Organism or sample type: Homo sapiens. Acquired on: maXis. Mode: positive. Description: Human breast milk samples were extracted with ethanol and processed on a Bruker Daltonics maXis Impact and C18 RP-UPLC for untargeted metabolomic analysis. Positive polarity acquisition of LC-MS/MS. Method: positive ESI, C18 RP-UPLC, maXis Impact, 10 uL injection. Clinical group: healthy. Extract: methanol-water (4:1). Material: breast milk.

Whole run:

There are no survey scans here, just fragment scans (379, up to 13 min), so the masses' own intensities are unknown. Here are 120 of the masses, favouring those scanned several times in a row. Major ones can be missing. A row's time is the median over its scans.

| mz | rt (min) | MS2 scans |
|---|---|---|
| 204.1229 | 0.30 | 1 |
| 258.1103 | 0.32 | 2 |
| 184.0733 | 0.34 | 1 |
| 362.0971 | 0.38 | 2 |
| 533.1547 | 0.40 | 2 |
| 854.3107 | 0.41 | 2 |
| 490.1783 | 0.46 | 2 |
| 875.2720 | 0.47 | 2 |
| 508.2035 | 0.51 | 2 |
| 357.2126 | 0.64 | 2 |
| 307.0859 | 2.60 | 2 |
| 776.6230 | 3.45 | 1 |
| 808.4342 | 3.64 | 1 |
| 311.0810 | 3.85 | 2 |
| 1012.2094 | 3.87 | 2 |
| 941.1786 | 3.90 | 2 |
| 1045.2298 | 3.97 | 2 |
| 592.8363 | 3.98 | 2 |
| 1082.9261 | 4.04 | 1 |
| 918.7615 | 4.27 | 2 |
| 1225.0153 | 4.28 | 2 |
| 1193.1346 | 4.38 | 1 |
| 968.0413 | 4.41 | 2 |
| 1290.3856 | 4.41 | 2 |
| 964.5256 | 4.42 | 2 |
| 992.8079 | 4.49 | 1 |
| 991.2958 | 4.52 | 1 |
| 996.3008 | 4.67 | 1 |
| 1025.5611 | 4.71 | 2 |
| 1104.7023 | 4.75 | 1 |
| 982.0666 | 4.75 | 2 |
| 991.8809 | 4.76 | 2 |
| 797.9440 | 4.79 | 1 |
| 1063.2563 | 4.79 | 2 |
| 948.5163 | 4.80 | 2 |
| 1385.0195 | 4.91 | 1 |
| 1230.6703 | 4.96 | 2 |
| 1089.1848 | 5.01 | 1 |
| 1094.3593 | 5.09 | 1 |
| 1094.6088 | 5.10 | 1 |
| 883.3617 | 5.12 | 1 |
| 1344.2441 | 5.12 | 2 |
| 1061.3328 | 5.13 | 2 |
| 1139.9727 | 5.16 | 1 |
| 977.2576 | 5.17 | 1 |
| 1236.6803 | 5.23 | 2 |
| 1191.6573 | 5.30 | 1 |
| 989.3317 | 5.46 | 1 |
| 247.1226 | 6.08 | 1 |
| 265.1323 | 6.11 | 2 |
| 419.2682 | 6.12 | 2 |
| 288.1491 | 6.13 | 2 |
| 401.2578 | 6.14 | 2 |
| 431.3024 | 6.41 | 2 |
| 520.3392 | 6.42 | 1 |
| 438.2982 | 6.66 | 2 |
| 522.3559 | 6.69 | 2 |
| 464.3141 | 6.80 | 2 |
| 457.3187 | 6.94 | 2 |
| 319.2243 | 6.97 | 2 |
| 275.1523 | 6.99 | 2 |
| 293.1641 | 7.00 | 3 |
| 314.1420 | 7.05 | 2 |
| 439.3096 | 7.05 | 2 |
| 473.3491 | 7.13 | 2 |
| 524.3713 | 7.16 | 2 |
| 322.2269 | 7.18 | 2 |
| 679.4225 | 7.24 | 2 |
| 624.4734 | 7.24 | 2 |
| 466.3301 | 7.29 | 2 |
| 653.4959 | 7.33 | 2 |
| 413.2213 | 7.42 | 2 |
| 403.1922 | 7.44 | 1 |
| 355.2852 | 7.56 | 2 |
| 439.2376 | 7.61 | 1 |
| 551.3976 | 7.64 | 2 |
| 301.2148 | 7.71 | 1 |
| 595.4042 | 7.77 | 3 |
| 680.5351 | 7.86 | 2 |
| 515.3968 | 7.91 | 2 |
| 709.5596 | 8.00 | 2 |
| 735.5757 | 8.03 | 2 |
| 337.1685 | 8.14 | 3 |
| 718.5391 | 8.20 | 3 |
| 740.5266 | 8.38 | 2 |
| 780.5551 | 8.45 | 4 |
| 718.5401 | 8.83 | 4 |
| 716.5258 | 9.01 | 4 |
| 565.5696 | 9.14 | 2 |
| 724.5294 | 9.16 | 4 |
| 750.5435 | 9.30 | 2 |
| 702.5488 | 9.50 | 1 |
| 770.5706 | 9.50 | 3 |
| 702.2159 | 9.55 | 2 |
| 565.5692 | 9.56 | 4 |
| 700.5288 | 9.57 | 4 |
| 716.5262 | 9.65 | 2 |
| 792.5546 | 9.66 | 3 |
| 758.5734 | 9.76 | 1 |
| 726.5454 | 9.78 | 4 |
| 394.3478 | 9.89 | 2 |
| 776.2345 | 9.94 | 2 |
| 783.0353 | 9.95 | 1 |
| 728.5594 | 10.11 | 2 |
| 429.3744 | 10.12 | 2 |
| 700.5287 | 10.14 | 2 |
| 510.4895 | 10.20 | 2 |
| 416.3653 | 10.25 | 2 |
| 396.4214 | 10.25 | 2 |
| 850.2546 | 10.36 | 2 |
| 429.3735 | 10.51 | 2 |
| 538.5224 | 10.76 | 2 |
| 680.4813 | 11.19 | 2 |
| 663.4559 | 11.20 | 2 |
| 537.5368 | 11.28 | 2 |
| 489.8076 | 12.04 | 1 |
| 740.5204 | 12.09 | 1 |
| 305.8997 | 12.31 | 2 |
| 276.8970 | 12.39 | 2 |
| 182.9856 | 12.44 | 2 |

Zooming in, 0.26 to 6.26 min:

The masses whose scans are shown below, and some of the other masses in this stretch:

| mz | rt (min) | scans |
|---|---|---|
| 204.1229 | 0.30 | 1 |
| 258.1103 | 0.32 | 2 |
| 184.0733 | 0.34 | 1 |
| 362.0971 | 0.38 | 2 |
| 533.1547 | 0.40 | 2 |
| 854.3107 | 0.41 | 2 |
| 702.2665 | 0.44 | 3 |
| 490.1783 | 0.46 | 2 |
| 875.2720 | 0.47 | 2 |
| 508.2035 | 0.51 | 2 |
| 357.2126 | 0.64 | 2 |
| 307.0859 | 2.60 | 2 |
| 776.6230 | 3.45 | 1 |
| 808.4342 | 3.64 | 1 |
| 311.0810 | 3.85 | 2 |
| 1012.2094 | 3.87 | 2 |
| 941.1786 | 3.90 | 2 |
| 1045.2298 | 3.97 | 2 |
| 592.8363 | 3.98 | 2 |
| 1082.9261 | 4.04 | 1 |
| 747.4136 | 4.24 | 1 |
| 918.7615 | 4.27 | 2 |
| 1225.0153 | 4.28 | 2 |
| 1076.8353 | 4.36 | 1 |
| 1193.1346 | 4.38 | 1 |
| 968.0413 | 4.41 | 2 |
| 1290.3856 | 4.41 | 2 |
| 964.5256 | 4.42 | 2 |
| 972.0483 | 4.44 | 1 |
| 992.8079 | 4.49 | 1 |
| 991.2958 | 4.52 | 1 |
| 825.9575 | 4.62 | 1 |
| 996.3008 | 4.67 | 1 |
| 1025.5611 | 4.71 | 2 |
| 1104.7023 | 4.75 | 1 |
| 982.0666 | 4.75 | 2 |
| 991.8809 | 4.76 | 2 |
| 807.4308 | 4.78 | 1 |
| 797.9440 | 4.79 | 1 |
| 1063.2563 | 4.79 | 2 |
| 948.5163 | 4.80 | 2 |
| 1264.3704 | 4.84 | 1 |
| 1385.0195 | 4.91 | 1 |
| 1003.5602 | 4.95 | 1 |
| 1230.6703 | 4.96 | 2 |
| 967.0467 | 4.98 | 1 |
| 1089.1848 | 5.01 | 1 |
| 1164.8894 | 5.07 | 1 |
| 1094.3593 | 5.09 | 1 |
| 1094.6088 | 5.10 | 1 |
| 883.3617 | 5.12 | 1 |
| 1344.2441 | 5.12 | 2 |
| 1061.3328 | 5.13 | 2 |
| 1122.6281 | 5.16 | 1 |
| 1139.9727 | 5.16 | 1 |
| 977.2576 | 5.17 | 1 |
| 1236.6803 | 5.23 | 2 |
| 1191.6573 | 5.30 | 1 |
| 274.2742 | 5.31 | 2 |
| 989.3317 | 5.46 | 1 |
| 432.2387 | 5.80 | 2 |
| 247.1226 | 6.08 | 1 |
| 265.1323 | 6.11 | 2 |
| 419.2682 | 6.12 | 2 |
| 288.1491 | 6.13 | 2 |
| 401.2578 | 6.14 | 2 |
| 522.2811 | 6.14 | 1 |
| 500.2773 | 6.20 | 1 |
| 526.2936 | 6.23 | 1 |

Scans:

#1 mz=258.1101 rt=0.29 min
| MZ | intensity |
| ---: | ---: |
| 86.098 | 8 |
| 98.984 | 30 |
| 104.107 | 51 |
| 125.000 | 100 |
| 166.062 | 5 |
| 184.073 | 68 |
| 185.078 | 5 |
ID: Level 2: Glycero-3-phosphocholine | C8H20NO6P | [M+H]+ | C[N+](C)(C)CCOP(=O)([O-])OCC(O)CO Stereochemistry is not determined.
Peak formulas, by exact mass:
- 184.073 C5H15NO4P+ phosphocholine head group
- 125.000 C2H6O4P+
- 104.107 C5H14NO+ choline
- 98.984 H4O4P+

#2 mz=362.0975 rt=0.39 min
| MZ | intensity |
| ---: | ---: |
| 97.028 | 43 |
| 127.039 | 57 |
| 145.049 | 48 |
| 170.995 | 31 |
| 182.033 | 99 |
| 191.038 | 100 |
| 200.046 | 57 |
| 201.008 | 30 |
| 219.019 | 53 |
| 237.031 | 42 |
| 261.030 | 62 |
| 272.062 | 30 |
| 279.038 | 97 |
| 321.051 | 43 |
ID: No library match. No confident formula. Mass differences fit C6H10O5 to 200.046, C6H12O6 to 182.033.

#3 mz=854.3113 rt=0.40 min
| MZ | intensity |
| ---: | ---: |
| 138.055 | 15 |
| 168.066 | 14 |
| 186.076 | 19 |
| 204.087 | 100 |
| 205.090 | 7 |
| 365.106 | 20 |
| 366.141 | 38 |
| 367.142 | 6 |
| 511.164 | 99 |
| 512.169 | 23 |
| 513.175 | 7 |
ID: Ion C32H56NO25+, likely [M+H]+ of C32H55NO25; structure open. Class: Organooxygen compounds. A better scan would help confirm this.
Possible structures for C32H55NO25 [M+H]+ (probability):
- 4% CC(=O)NC1C(OC2C(CO)OC(OC3C(CO)OC(O)C(O)C3O)C(O)C2O)OC(CO)C(OC2OC(CO)C(O)C(O)C2O)C1OC1OC(C)C(O)C(O)C1O
- 4% Glycan LNFP III, CC(=O)NC1C(OC2C(O)C(CO)OC(OC3C(CO)OC(O)C(O)C3O)C2O)OC(CO)C(OC2OC(CO)C(O)C(O)C2O)C1OC1OC(C)C(O)C(O)C1O
- 3% Glycan LNFP I, CC(=O)NC1C(OC2C(O)C(CO)OC(OC3C(CO)OC(O)C(O)C3O)C2O)OC(CO)C(O)C1OC1OC(CO)C(O)C(O)C1OC1OC(C)C(O)C(O)C1O
- 3% Lacto-N-fucopentaose-2, CC(=O)NC1C(OC2C(O)C(CO)OC(OC(C(O)CO)C(O)C(O)C=O)C2O)OC(CO)C(OC2OC(C)C(O)C(O)C2O)C1OC1OC(CO)C(O)C(O)C1O
- 3% CC(=O)NC1C(OC2C(O)C(CO)OC(OC3C(CO)OC(O)C(O)C3O)C2O)OC(CO)C(OC2OC(C)C(O)C(O)C2O)C1OC1OC(CO)C(O)C(O)C1O
- 83% other
Peak formulas, by exact mass:
- 511.164 C20H31O15+
- 366.141 C14H24NO10+
- 365.106 C14H21O11+
- 204.087 C8H14NO5+
- 186.076 C8H12NO4+
- 168.066 C8H10NO3+
- 138.055 C7H8NO2+

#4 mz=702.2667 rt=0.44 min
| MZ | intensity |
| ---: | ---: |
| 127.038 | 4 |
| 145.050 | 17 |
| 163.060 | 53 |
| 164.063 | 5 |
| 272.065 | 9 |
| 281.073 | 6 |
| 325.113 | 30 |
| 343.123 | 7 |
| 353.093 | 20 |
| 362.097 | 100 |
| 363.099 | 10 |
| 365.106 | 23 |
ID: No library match. No confident formula.

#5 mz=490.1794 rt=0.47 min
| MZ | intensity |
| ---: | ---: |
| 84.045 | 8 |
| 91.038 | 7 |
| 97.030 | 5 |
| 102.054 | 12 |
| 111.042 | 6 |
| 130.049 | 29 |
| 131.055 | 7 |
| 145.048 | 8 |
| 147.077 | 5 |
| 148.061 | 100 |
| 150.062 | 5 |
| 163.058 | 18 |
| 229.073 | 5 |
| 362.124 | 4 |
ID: Reads as magnesium adduct ion (MgC17H30N4O11+).

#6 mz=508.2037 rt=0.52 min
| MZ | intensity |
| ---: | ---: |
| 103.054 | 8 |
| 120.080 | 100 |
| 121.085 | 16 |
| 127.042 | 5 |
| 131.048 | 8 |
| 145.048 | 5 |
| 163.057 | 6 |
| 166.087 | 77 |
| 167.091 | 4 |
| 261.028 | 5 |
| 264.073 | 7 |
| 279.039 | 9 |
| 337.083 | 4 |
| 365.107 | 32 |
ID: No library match. No confident formula. Low-mass fragments fit 120.080 C8H10N+, 103.054 C8H7+.

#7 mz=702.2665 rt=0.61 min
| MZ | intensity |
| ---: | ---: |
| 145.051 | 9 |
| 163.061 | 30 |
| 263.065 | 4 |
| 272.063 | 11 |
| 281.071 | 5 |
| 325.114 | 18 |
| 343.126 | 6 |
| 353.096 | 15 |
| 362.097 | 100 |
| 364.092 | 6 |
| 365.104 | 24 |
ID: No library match. No confident formula.

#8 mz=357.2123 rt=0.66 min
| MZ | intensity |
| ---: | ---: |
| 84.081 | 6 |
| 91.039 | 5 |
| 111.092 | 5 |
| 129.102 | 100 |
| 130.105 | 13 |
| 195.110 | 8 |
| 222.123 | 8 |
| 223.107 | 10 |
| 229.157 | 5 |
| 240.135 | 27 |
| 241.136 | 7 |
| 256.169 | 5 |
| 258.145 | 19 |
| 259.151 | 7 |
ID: Composition C16H29N4O5+; not identified further.
Possible structures (probability):
- 17% Glu-Lys-Val, CC(C)C(NC(=O)C(CCCCN)NC(=O)C(N)CCC(=O)O)C(=O)O as [M+H-H2O]+
- 11% CC(C)C(NC(=O)C(CCCCN)NC(=O)C1CCC(=O)N1)C(=O)O as [M+H]+ (in silico)
- 72% other
Peak formulas, by exact mass:
- 258.145 C11H20N3O4+
- 240.135 C11H18N3O3+
- 223.107 C11H15N2O3+
- 222.123 C11H16N3O2+
- 129.102 C6H13N2O+
- 111.092 C6H11N2+
- 91.039 C3H7O3+
- 84.081 C5H10N+

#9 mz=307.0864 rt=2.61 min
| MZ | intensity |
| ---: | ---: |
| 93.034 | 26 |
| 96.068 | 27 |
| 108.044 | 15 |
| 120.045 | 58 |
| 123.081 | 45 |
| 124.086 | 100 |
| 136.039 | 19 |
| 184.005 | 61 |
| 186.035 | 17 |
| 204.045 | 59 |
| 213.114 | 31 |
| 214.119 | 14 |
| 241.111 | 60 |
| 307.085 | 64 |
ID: Likely Cc1cc(C)nc(NS(=O)(=O)c2ccc(NC=O)cc2)n1 (C13H14N4O3S, [M+H]+).
Possible structures for C13H14N4O3S [M+H]+ (probability):
- 71% Cc1cc(C)nc(NS(=O)(=O)c2ccc(NC=O)cc2)n1
- 29% other
Peak formulas, by exact mass:
- 307.085 C13H15N4O3S+ precursor
- 213.114 C12H13N4+
- 204.045 C6H10N3O3S+
- 186.035 C8H10O3S+•
- 184.005 C5H4N4O2S+•
- 136.039 C7H6NO2+
- 124.086 C6H10N3+ from *Nc1nc(C)cc(C)n1
- 123.081 C8H11O+
- 120.045 C7H6NO+ from *c1ccc(NC=O)cc1
- 108.044 C6H6NO+
- 93.034 C6H5O+

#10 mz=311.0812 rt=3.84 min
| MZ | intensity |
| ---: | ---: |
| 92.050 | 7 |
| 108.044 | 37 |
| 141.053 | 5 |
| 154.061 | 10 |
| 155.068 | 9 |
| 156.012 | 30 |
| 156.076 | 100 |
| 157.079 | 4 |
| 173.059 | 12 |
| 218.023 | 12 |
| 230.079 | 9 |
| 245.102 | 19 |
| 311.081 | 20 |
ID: Likely Sulfadimethoxine, COc1cc(NS(=O)(=O)c2ccc(N)cc2)nc(OC)n1 (C12H14N4O4S, [M+H]+).
Possible structures for C12H14N4O4S [M+H]+ (probability):
- 79% Sulfadimethoxine, COc1cc(NS(=O)(=O)c2ccc(N)cc2)nc(OC)n1
- 9% sulphamoprine, COc1cc(OC)nc(NS(=O)(=O)c2ccc(N)cc2)n1
- 5% Sulfadoxine, COc1ncnc(NS(=O)(=O)c2ccc(N)cc2)c1OC
- 7% other
Peak formulas, by exact mass:
- 311.081 C12H15N4O4S+ precursor
- 245.102 C12H13N4O2+
- 218.023 C6H8N3O4S+ from *S(=O)(=O)Nc1cc(OC)nc(OC)n1
- 156.076 C6H10N3O2+ from *Nc1cc(OC)nc(OC)n1
- 156.012 C6H6NO2S+ from *S(=O)(=O)c1ccc(N)cc1
- 154.061 C6H8N3O2+ from *Nc1cc(OC)nc(OC)n1
- 108.044 C6H6NO+
- 92.050 C6H6N+ from *c1ccc(N)cc1

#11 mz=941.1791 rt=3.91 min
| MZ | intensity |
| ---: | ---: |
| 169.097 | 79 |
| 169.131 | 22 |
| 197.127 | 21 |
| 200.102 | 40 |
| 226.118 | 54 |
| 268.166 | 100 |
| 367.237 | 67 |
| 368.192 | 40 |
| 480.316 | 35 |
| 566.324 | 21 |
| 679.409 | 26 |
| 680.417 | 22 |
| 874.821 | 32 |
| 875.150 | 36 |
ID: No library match. No confident formula. Low-mass fragments fit 169.097 C8H13N2O2+.

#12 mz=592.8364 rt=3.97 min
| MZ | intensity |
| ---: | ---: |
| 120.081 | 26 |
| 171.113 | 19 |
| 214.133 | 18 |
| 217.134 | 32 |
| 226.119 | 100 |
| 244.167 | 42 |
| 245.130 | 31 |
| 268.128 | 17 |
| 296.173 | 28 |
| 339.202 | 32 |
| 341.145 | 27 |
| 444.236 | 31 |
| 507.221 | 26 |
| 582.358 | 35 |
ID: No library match. No confident formula. Low-mass fragments fit 120.081 C8H10N+.

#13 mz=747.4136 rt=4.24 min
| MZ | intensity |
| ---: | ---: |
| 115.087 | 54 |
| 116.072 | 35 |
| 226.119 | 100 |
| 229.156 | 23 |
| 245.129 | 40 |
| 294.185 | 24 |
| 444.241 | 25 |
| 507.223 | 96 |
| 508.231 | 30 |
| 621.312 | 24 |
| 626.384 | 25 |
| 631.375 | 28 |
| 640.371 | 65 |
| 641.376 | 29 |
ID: C43H52FN8O3+ fits the precursor's mass; [M+H]+ of C43H51FN8O3. Structure not assigned.
Peak formulas, by exact mass:
- 640.371 C41H45FN6+•
- 507.223 C28H27N8O2+
- 229.156 C11H21N2O3+
- 226.119 C10H16N3O3+
- 116.072 C5H10NO2+
- 115.087 C5H11N2O+

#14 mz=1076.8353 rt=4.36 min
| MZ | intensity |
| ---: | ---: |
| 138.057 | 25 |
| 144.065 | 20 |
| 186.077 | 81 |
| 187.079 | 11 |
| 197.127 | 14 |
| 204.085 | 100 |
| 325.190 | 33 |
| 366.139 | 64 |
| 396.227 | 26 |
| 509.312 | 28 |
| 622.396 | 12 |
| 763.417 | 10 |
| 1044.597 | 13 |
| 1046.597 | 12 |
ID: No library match. No confident formula. Low-mass fragments fit 144.065 C6H10NO3+.

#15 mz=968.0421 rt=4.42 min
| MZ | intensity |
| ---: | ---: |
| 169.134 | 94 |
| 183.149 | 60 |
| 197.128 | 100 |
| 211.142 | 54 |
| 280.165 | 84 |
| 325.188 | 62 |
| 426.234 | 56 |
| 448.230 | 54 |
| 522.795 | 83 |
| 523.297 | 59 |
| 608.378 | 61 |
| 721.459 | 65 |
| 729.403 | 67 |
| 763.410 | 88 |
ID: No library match. No confident formula. Low-mass fragments fit 169.134 C9H17N2O+.

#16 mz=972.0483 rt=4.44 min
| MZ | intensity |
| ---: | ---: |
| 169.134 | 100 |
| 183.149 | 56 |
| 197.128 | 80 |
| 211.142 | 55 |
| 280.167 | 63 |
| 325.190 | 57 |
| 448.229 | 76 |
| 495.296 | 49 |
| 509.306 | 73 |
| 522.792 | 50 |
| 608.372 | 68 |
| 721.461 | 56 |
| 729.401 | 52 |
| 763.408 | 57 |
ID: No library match. No confident formula. Low-mass fragments fit 169.134 C9H17N2O+.

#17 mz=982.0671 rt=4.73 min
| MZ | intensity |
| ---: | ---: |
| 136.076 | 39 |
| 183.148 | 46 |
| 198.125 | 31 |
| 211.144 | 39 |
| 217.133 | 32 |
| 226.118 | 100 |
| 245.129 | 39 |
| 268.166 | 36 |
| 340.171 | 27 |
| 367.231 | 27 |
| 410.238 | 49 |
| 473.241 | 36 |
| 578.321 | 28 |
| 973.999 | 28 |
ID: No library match. No confident formula. Low-mass fragments fit 136.076 C8H10NO+.

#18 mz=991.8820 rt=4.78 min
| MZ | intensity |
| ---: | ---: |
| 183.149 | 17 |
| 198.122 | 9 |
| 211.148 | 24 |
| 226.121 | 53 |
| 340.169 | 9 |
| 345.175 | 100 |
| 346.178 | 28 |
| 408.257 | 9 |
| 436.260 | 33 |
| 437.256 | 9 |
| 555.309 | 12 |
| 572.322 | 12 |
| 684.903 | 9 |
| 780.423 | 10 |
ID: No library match. No confident formula.

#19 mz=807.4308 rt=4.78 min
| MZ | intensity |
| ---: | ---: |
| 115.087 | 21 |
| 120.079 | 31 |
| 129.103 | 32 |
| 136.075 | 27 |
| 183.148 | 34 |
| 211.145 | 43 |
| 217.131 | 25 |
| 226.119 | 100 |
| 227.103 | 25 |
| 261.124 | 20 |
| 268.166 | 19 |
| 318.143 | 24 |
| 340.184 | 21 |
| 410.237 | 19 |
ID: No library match. No confident formula. Low-mass fragments fit 129.103 C6H13N2O+, 115.087 C5H11N2O+.

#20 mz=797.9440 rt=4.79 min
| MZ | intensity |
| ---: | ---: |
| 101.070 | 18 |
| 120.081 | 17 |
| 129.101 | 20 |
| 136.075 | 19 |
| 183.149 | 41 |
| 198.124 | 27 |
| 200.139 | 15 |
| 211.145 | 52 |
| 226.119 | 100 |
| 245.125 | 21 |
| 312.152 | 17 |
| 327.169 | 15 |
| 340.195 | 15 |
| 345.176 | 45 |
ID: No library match. No confident formula. Low-mass fragments fit 120.081 C8H10N+.

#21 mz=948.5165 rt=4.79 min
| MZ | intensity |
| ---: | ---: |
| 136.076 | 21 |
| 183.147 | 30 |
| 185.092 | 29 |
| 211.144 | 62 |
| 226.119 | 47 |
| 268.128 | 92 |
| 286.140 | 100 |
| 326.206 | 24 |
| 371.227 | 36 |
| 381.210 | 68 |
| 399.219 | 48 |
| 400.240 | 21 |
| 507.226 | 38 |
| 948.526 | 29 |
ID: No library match. No confident formula. Low-mass fragments fit 136.076 C8H10NO+.

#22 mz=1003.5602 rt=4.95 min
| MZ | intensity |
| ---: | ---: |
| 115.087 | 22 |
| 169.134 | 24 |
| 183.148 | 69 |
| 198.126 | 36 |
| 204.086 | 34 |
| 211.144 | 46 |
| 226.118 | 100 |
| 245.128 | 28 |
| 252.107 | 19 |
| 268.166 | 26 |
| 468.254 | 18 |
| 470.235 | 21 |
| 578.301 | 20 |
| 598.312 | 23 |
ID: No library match. No confident formula. Low-mass fragments fit 169.134 C9H17N2O+, 115.087 C5H11N2O+.

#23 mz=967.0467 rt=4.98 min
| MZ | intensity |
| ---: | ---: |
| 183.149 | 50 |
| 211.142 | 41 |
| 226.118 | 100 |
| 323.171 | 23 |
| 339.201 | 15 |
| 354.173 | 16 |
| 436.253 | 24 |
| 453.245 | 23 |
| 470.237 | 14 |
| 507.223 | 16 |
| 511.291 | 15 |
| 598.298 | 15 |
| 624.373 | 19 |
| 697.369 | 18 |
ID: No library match. No confident formula.

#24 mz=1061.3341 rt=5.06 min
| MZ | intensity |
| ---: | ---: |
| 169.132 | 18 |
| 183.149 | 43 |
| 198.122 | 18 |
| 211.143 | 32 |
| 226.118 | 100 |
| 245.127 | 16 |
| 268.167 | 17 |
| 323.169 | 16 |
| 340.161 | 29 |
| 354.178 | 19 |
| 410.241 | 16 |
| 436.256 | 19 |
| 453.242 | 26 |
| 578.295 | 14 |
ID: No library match. No confident formula.

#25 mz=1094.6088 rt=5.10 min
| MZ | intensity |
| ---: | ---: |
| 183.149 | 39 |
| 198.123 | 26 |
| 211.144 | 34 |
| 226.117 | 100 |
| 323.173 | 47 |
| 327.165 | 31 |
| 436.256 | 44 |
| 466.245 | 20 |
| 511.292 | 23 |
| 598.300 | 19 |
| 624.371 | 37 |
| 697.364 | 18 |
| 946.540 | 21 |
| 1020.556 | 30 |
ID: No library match. No confident formula.

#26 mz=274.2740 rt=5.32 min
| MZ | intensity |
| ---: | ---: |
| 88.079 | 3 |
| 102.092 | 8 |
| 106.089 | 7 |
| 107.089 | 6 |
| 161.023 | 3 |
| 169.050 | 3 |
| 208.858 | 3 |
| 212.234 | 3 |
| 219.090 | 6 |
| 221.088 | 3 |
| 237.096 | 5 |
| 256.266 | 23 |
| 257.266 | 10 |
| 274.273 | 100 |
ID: Composition C16H36NO2+; not identified further.

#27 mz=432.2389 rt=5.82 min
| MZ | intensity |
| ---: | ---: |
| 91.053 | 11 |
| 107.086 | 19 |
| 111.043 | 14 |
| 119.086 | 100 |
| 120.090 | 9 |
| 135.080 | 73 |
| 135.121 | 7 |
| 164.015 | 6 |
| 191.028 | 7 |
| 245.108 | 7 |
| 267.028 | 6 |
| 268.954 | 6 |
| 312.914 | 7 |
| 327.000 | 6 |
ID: Best ion formula, uncertain: C24H34NO6+.
Peak formulas, by exact mass:
- 135.080 C9H11O+
- 119.086 C9H11+
- 107.086 C8H11+
- 91.053 C7H7+

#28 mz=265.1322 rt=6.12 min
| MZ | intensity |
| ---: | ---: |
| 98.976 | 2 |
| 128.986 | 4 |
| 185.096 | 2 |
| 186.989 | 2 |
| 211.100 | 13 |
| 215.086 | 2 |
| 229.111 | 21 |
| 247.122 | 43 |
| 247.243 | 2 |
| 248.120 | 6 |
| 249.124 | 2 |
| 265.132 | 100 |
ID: Best ion formula, uncertain: C17H17N2O+. A better scan would help confirm this.

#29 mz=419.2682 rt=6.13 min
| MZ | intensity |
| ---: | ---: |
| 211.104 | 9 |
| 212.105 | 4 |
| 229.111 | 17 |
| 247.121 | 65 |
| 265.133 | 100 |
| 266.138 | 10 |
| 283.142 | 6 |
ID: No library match. Ranked ion formulas (unconfirmed): C19H39N4O4S+ 0.10.

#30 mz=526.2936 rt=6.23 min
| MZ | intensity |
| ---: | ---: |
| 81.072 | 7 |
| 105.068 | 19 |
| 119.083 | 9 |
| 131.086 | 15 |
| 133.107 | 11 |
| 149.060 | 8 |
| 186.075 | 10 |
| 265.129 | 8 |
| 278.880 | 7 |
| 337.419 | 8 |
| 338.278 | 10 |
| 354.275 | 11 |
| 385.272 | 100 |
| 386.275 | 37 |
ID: Lipid: LPE 22:6 (C27H44NO7P, [M+H]+). The chain is known only by its carbons and double bonds.
Peak formulas, by exact mass:
- 149.060 C9H9O2+
- 131.086 C10H11+

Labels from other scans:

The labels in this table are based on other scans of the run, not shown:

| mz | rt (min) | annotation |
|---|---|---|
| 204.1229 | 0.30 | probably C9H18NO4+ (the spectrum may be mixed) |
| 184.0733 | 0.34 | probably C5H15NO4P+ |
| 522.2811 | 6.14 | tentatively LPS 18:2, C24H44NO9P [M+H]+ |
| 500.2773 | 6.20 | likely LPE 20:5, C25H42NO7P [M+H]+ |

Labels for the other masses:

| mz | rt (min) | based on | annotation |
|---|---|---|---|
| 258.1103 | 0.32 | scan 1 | putatively Glycero-3-phosphocholine, C8H20NO6P [M+H]+ |
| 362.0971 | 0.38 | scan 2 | no label |
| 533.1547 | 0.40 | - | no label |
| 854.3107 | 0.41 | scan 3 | probably C32H55NO25 [M+H]+ |
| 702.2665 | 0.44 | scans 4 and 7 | no label |
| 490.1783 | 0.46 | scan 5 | probably a magnesium adduct ion |
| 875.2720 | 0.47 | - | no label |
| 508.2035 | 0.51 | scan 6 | no label |
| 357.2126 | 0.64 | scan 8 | C16H29N4O5+ |
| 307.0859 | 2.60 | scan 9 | likely Cc1cc(C)nc(NS(=O)(=O)c2ccc(NC=O)cc2)n1, C13H14N4O3S [M+H]+ |
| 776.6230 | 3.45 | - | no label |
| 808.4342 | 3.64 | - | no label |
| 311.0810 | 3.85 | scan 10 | likely Sulfadimethoxine, C12H14N4O4S [M+H]+, often an added standard |
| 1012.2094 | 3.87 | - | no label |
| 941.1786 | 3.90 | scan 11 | no label |
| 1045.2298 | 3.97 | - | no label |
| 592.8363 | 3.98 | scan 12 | no label |
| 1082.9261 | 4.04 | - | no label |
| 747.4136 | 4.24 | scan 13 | probably C43H51FN8O3 [M+H]+ |
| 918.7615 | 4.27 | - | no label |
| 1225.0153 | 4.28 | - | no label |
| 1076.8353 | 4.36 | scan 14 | no label |
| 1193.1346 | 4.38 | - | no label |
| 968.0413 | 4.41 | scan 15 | no label |
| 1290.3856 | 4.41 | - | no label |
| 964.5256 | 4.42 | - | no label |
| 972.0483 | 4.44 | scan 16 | no label |
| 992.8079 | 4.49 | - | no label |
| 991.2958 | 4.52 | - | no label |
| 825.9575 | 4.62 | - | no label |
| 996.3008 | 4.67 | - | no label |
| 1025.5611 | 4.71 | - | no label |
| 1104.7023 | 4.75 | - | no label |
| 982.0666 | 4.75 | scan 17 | no label |
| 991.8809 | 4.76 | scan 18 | no label |
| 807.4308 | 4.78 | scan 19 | no label |
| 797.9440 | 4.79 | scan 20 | no label |
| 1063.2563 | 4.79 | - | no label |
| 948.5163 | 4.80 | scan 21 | no label |
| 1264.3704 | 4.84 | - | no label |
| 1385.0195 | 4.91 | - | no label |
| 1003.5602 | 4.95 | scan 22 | no label |
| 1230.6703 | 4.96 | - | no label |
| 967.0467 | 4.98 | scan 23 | no label |
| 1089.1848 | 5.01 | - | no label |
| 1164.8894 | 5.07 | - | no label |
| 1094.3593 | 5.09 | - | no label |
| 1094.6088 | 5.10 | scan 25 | no label |
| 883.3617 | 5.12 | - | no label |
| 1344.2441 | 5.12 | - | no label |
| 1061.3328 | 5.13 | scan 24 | no label |
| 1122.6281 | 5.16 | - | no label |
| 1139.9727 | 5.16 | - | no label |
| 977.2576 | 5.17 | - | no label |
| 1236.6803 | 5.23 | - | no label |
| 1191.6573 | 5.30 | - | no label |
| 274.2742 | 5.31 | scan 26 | probably C16H36NO2+ |
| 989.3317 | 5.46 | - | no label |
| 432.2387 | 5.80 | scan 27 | tentatively C24H34NO6+ |
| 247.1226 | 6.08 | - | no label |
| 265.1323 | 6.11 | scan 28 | tentatively C17H17N2O+ |
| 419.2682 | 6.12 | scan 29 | no label |
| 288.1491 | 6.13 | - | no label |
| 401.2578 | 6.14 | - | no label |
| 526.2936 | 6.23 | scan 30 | LPE 22:6, C27H44NO7P [M+H]+ |